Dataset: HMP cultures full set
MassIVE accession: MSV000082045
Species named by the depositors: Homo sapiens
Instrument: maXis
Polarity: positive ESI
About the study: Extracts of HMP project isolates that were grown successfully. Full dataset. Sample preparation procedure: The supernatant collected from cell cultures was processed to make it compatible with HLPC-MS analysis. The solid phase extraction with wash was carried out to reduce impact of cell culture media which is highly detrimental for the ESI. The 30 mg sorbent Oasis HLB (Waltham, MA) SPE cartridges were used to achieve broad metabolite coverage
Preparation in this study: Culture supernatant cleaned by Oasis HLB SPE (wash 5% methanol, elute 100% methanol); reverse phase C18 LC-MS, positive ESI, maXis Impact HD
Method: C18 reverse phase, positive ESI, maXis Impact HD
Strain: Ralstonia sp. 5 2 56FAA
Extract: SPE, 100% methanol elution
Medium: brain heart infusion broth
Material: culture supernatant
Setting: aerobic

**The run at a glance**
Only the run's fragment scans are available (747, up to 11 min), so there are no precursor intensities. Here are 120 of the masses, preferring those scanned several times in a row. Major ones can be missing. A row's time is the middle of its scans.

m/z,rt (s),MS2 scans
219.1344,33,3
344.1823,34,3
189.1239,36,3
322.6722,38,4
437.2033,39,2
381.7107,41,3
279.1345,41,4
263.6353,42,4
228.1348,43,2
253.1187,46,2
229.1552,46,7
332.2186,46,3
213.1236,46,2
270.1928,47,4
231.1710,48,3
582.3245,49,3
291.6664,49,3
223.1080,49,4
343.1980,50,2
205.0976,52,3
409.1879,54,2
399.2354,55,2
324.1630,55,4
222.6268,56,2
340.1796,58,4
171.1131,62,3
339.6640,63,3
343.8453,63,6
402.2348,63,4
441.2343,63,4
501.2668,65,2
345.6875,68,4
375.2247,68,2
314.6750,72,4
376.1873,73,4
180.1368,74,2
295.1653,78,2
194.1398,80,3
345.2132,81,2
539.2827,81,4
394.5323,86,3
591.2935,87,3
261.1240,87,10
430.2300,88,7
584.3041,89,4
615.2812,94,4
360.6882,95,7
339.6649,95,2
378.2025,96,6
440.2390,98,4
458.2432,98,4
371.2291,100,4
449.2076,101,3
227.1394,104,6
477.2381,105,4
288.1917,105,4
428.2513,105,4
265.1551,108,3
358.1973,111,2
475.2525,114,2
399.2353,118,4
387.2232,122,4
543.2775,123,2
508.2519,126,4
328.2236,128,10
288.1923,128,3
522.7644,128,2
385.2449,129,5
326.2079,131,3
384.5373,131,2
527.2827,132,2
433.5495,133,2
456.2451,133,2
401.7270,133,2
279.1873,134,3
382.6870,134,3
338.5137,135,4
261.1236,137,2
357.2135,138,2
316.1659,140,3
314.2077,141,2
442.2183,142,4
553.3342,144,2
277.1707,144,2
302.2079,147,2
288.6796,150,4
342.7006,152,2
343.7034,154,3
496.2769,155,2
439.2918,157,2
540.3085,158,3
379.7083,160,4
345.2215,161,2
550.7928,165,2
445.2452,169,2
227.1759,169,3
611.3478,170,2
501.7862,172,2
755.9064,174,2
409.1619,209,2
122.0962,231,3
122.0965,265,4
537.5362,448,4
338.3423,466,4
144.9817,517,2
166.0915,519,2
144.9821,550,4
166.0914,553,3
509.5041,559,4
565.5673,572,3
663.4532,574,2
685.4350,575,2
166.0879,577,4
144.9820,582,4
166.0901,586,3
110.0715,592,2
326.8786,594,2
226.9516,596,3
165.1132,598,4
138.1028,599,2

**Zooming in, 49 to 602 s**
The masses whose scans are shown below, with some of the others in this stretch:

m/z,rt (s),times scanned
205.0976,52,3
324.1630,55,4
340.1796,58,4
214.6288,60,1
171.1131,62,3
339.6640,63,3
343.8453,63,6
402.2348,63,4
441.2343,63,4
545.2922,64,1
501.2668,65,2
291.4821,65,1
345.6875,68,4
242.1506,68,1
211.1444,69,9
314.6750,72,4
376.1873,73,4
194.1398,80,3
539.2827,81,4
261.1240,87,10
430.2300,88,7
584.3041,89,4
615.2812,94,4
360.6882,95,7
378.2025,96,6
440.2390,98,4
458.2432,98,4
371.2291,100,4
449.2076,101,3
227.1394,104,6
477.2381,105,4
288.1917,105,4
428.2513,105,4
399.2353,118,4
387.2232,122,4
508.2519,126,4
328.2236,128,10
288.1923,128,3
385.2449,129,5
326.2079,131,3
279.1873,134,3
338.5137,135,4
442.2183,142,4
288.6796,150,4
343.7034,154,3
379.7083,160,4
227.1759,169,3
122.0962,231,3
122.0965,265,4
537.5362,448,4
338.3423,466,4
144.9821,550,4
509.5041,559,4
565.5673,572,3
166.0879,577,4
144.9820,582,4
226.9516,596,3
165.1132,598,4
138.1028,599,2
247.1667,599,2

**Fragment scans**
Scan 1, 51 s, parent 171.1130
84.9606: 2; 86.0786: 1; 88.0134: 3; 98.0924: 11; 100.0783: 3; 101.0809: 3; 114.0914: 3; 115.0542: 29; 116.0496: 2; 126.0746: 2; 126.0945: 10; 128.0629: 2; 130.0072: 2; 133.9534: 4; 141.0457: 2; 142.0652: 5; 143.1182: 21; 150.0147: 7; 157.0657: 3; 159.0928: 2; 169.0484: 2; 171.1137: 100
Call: Ion formula C8H15N2O2+; adduct and structure open. This scan alone may not settle the call.

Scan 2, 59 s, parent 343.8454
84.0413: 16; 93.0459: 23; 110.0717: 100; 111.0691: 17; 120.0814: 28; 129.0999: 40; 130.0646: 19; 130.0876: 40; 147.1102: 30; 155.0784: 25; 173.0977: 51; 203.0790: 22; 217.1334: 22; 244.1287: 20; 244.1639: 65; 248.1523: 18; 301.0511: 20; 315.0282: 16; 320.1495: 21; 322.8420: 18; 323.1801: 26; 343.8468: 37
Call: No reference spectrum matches. No confident formula. By mass alone: 130.0646 C9H8N+, 120.0814 C8H10N+. Possible markers: 130.0646 (indole methylene), 120.0814 (phenylalanine immonium).

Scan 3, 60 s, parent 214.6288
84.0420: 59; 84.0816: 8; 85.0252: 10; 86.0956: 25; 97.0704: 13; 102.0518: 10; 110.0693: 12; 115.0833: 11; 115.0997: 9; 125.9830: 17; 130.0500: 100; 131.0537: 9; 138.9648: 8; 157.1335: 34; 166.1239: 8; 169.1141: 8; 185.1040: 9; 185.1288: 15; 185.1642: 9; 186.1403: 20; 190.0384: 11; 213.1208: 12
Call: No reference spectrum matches. No confident formula.

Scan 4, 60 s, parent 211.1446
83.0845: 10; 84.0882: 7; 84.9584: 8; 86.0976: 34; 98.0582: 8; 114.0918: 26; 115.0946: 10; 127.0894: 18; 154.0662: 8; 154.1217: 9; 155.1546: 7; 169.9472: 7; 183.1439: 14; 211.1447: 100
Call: Ion formula C11H19N2O2+; adduct and structure open.

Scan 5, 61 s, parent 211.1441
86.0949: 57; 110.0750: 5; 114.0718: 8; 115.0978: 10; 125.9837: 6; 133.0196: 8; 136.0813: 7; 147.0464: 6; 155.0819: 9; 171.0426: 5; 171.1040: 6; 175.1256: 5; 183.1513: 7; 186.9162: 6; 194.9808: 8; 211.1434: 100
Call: Likely formula C11H18N2O2 ([M+H]+, ion C11H19N2O2+).
Peak assignments:
  86.0949 C5H12N+
  155.0819 C7H11N2O2+
  211.1434 precursor

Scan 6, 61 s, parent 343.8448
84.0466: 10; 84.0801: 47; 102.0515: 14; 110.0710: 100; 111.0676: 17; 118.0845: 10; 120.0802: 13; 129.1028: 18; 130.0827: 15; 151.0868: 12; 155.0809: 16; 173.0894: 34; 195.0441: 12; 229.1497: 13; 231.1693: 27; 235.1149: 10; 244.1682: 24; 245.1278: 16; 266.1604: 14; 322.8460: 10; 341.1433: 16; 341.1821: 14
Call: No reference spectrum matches. No confident formula. By mass alone: 129.1028 C6H13N2O+, 120.0802 C8H10N+, 84.0801 C5H10N+. Possible markers: 84.0801 (lysine or pipecolate immonium).

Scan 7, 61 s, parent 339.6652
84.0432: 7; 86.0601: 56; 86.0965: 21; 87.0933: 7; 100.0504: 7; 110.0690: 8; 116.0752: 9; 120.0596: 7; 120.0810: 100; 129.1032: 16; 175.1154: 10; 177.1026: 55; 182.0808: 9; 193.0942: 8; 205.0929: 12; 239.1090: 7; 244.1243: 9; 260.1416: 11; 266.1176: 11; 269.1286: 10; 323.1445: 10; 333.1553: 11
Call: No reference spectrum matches. No confident formula. By mass alone: 120.0810 C8H10N+, 86.0965 C5H12N+, 86.0601 C4H8NO+. Possible markers: 120.0810 (phenylalanine immonium), 86.0965 (leucine or isoleucine immonium).

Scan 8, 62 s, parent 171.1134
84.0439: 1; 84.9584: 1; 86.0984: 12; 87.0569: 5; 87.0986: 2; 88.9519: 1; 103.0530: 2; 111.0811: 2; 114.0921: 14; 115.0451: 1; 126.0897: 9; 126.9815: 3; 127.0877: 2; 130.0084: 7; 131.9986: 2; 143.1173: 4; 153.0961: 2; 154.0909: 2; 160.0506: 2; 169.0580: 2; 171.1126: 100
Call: Likely formula C8H14N2O2 ([M+H]+, ion C8H15N2O2+).

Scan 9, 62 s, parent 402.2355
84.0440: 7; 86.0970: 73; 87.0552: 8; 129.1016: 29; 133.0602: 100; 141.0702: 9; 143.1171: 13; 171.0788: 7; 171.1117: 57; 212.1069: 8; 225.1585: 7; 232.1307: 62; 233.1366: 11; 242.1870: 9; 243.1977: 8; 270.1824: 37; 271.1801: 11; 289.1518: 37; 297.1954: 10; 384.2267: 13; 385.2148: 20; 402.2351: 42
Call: Likely formula C17H31N5O6 ([M+H]+, ion C17H32N5O6+). This scan alone may not settle the call.
Peak assignments:
  84.0440 C4H6NO+
  86.0970 C5H12N+
  87.0552 C3H7N2O+
  129.1016 C6H13N2O+
  133.0602 C4H9N2O3+
  141.0702 C11H9+
  143.1171 C7H15N2O+
  171.1117 C8H15N2O2+
  212.1069 C14H14NO+
  225.1585 C12H21N2O2+
  271.1801 C15H21N5+•
  402.2351 precursor

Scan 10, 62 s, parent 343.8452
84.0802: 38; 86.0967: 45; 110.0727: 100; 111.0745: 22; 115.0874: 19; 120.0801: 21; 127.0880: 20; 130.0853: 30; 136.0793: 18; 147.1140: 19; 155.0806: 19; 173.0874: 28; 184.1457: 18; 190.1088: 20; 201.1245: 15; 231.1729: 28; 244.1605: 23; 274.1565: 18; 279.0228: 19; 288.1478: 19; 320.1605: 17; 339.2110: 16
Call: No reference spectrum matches. No confident formula. By mass alone: 120.0801 C8H10N+, 115.0874 C5H11N2O+, 86.0967 C5H12N+, 84.0802 C5H10N+. Possible markers: 120.0801 (phenylalanine immonium), 86.0967 (leucine or isoleucine immonium), 84.0802 (lysine or pipecolate immonium).

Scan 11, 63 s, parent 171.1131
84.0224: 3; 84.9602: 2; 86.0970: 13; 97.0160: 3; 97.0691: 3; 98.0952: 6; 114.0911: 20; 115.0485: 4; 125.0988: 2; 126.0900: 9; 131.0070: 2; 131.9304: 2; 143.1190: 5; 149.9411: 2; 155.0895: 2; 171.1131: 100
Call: Likely formula C8H14N2O2 ([M+H]+, ion C8H15N2O2+). Class: Carboxylic acids and derivatives. This scan alone may not settle the call.
Peak assignments:
  86.0970 C5H12N+
  97.0160 C4H3NO2+•
  98.0952 C6H12N+
  114.0911 C6H12NO+
  126.0900 C7H12NO+
  171.1131 precursor
Chance of each structure for C8H14N2O2 [M+H]+:
  CCC(C)C1NC(=O)CNC1=O, p=0.21
  3-(2-methylpropyl)piperazine-2,5-dione, CC(C)CC1NC(=O)CNC1=O, p=0.16
  3,3-diethylpiperazine-2,5-dione, CCC1(CC)NC(=O)CNC1=O, p=0.07
  3-butylpiperazine-2,5-dione, CCCCC1NC(=O)CNC1=O, p=0.04
  something else, p=0.52

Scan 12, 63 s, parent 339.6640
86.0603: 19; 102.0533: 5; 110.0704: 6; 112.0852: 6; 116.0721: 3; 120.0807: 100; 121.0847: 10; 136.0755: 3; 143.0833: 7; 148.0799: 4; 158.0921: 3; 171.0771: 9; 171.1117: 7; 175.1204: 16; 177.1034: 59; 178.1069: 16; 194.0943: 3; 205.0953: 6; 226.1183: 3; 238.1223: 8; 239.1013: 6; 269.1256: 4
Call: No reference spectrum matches. No confident formula. By mass alone: 120.0807 C8H10N+, 86.0603 C4H8NO+. Possible markers: 120.0807 (phenylalanine immonium).

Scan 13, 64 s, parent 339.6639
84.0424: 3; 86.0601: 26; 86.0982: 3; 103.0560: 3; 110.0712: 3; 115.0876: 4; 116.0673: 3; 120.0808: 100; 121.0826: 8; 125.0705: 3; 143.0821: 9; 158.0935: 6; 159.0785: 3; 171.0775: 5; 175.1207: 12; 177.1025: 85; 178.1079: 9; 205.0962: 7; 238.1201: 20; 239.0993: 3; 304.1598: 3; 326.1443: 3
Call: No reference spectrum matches. No confident formula. By mass alone: 120.0808 C8H10N+, 86.0601 C4H8NO+. Possible markers: 120.0808 (phenylalanine immonium).

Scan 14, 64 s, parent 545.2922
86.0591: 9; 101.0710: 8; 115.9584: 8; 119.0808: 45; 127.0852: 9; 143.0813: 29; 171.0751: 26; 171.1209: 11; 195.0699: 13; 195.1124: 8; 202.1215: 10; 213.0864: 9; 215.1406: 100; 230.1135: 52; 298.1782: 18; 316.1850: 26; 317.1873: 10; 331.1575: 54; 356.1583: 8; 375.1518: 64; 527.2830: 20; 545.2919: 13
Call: Likely formula C23H40N6O9 ([M+H]+, ion C23H41N6O9+).
Peak assignments:
  86.0591 C4H8NO+
  101.0710 C4H9N2O+
  119.0808 C4H11N2O2+
  127.0852 C6H11N2O+
  143.0813 C6H11N2O2+
  171.0751 C7H11N2O3+
  195.1124 C10H15N2O2+
  202.1215 C13H16NO+
  215.1406 C13H17N3+•
  230.1135 C9H16N3O4+
  298.1782 C19H24NO2+
  316.1850 C14H26N3O5+
  331.1575 C8H23N6O8+
  375.1518 C14H23N4O8+
  527.2830 C23H39N6O8+
  545.2919 precursor
Chance of each structure for C23H40N6O9 [M+H]+:
  CC(C)C(NC(=O)C1CCCN1C(=O)C(NC(=O)C(CCC(N)=O)NC(=O)C(N)C(C)O)C(C)O)C(=O)O (in silico), p=0.12
  something else, p=0.88

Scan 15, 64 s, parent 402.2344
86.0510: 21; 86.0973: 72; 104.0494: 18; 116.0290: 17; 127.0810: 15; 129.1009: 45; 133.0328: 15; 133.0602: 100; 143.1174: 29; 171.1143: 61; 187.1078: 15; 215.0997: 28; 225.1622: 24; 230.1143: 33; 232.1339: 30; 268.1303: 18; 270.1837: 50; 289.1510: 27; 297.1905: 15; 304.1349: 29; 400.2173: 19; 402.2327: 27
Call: Tentative composition C17H32N5O6+.
Peak assignments:
  86.0973 C5H12N+
  104.0494 C7H6N+
  129.1009 C6H13N2O+
  133.0602 C4H9N2O3+
  143.1174 C7H15N2O+
  187.1078 C8H15N2O3+
  215.0997 C7H13N5O3+•
  232.1339 C14H18NO2+
  289.1510 C11H21N4O5+
  297.1905 C14H25N4O3+
  304.1349 C11H20N4O6+•
  402.2327 precursor

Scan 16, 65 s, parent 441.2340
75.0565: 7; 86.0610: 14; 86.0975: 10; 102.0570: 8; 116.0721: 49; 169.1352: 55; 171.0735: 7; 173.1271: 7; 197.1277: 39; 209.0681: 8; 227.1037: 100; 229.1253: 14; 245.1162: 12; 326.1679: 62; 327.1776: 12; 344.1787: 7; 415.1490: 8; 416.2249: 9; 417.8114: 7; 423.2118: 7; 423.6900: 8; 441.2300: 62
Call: Likely formula C20H32N4O7 ([M+H]+, ion C20H33N4O7+).
Peak assignments:
  86.0610 C4H8NO+
  173.1271 C8H17N2O2+
  197.1277 C10H17N2O2+
  227.1037 C10H15N2O4+
  245.1162 C15H17O3+
  326.1679 C15H24N3O5+
  344.1787 C15H26N3O6+
  441.2300 precursor

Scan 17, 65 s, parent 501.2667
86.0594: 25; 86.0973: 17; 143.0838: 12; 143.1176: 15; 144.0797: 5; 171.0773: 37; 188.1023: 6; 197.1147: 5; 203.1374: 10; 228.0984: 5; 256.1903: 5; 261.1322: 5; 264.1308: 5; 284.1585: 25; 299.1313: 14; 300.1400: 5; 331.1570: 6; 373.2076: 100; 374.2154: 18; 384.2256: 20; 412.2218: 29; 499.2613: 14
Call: Likely formula C21H36N6O8 ([M+H]+, ion C21H37N6O8+).
Peak assignments:
  86.0594 C4H8NO+
  86.0973 C5H12N+
  143.1176 C7H15N2O+
  144.0797 C10H10N+
  171.0773 C10H9N3+•
  188.1023 C7H14N3O3+
  197.1147 C7H13N6O+
  203.1374 C9H19N2O3+
  256.1903 C14H26NO3+
  284.1585 C13H22N3O4+
  299.1313 C7H19N6O7+
  300.1400 C9H22N3O8+
  331.1570 C8H23N6O8+
  373.2076 C16H29N4O6+

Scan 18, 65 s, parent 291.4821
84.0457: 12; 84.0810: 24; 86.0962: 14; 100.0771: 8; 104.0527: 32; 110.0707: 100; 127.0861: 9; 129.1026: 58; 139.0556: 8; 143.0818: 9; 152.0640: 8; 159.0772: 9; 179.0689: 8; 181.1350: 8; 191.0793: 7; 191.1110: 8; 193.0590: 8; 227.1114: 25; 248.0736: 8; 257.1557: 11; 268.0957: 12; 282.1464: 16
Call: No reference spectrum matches. No confident formula. By mass alone: 86.0962 C5H12N+, 84.0810 C5H10N+. Possible markers: 84.0810 (lysine or pipecolate immonium).

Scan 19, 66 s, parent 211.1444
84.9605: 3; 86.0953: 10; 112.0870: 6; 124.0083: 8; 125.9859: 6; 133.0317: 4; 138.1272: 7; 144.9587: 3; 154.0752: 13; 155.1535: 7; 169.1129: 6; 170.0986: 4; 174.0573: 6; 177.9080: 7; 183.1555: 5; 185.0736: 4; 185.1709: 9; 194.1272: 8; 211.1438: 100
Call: Tentative composition C11H19N2O2+. This scan alone may not settle the call.

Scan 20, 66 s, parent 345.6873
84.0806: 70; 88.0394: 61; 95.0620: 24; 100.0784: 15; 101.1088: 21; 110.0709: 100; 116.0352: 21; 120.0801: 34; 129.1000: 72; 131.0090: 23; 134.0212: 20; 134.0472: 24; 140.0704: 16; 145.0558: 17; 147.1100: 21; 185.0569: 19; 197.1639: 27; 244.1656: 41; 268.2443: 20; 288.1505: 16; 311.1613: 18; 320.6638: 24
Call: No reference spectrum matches. No confident formula. By mass alone: 120.0801 C8H10N+, 88.0394 C3H6NO2+, 84.0806 C5H10N+. Possible markers: 120.0801 (phenylalanine immonium), 84.0806 (lysine or pipecolate immonium).

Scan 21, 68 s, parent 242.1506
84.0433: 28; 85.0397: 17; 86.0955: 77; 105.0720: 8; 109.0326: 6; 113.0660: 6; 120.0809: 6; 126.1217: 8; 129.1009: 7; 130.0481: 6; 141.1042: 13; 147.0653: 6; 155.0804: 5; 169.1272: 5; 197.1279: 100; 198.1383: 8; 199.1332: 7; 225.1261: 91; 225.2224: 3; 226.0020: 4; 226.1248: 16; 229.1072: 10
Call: Likely formula C11H19N3O3 ([M+H]+, ion C11H20N3O3+). This scan alone may not settle the call.
Peak assignments:
  84.0433 C4H6NO+
  85.0397 C3H5N2O+
  86.0955 C5H12N+
  120.0809 C8H10N+
  129.1009 C6H13N2O+
  155.0804 C7H11N2O2+
  197.1279 C10H17N2O2+

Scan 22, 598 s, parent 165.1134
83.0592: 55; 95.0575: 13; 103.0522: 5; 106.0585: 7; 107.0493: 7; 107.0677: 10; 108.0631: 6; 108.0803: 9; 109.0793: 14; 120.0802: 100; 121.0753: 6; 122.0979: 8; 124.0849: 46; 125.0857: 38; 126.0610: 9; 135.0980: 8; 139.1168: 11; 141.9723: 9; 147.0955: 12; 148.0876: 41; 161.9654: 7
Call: Possibly a dimer of the ion at 83.0592. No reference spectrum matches. No confident formula. Mass differences fit NH3 to 148.0876. By mass alone: 121.0753 C7H9N2+, 120.0802 C8H10N+, 108.0803 C7H10N+. Possible markers: 120.0802 (phenylalanine immonium).

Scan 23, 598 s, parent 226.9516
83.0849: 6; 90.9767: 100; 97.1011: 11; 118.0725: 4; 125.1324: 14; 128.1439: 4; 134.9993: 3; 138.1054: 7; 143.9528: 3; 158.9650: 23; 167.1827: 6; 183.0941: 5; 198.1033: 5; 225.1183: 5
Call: Reads as salt cluster ion. This scan alone may not settle the call.

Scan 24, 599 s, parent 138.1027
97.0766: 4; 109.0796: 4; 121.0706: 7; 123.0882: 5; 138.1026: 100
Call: Ion formula C7H12N3+; adduct and structure open.

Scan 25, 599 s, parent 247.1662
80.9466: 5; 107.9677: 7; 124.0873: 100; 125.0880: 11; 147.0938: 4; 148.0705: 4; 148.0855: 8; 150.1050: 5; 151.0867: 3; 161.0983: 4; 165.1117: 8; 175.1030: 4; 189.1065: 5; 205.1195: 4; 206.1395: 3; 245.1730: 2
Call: Ion formula C12H19N6+; adduct and structure open. This scan alone may not settle the call.
Peak assignments:
  124.0873 C6H10N3+
  148.0855 C8H10N3+
  165.1117 C8H13N4+

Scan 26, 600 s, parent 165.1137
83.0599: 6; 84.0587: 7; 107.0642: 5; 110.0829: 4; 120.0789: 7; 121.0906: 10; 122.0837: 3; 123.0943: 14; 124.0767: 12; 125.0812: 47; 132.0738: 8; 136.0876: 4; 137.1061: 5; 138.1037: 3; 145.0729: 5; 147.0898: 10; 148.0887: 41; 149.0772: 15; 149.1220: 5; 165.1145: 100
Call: Ion formula C8H13N4+; adduct and structure open. This scan alone may not settle the call.

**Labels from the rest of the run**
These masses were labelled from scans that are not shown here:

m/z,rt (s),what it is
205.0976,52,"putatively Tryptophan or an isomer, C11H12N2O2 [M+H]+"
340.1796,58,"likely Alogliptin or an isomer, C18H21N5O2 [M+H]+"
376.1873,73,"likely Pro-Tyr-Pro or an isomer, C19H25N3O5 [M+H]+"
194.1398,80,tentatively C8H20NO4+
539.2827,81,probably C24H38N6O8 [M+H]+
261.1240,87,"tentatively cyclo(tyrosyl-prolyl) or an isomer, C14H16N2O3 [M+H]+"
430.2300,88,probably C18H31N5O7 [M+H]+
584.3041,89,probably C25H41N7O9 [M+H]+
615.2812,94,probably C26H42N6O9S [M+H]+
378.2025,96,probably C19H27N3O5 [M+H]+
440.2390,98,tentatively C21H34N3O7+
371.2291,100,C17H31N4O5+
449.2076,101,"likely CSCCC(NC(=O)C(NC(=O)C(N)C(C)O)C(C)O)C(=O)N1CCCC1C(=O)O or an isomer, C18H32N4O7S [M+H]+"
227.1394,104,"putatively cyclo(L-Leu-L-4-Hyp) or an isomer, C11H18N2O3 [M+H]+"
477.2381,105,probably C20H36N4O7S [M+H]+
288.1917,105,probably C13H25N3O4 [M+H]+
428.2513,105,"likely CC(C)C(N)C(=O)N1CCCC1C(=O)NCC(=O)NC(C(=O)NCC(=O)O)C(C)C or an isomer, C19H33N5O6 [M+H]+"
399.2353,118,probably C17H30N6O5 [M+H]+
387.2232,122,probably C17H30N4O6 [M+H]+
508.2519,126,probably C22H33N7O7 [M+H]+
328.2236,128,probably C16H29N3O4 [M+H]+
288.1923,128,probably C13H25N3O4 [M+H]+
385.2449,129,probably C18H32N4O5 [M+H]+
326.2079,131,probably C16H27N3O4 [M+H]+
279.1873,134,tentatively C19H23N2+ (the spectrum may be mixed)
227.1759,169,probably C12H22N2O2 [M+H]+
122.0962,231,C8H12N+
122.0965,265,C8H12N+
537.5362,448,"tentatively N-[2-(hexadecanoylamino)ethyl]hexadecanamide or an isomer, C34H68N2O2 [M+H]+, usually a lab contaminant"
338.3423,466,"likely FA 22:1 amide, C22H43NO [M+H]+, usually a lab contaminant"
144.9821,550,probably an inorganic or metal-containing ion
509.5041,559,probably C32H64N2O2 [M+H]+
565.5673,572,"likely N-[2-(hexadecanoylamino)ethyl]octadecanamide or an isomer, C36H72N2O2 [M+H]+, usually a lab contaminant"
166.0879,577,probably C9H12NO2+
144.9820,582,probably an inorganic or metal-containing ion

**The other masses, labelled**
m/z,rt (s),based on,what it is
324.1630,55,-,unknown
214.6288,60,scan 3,unknown
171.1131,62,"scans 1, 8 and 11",probably C8H14N2O2 [M+H]+
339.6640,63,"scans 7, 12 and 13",unknown
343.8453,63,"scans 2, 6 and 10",unknown
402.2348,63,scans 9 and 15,probably C17H31N5O6 [M+H]+
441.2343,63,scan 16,probably C20H32N4O7 [M+H]+
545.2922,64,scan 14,probably C23H40N6O9 [M+H]+
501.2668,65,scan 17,probably C21H36N6O8 [M+H]+
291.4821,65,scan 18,unknown
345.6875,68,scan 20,unknown
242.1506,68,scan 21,probably C11H19N3O3 [M+H]+
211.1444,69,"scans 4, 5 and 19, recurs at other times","probably C11H18N2O2 [M+H]+ (perhaps background, or a peak's tail)"
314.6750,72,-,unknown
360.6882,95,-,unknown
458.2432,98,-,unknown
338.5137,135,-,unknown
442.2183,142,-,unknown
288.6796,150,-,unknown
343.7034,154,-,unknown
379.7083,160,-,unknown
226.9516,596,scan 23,probably a salt cluster ion
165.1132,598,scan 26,probably C8H13N4+
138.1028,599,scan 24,probably C7H12N3+
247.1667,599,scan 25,probably C12H19N6+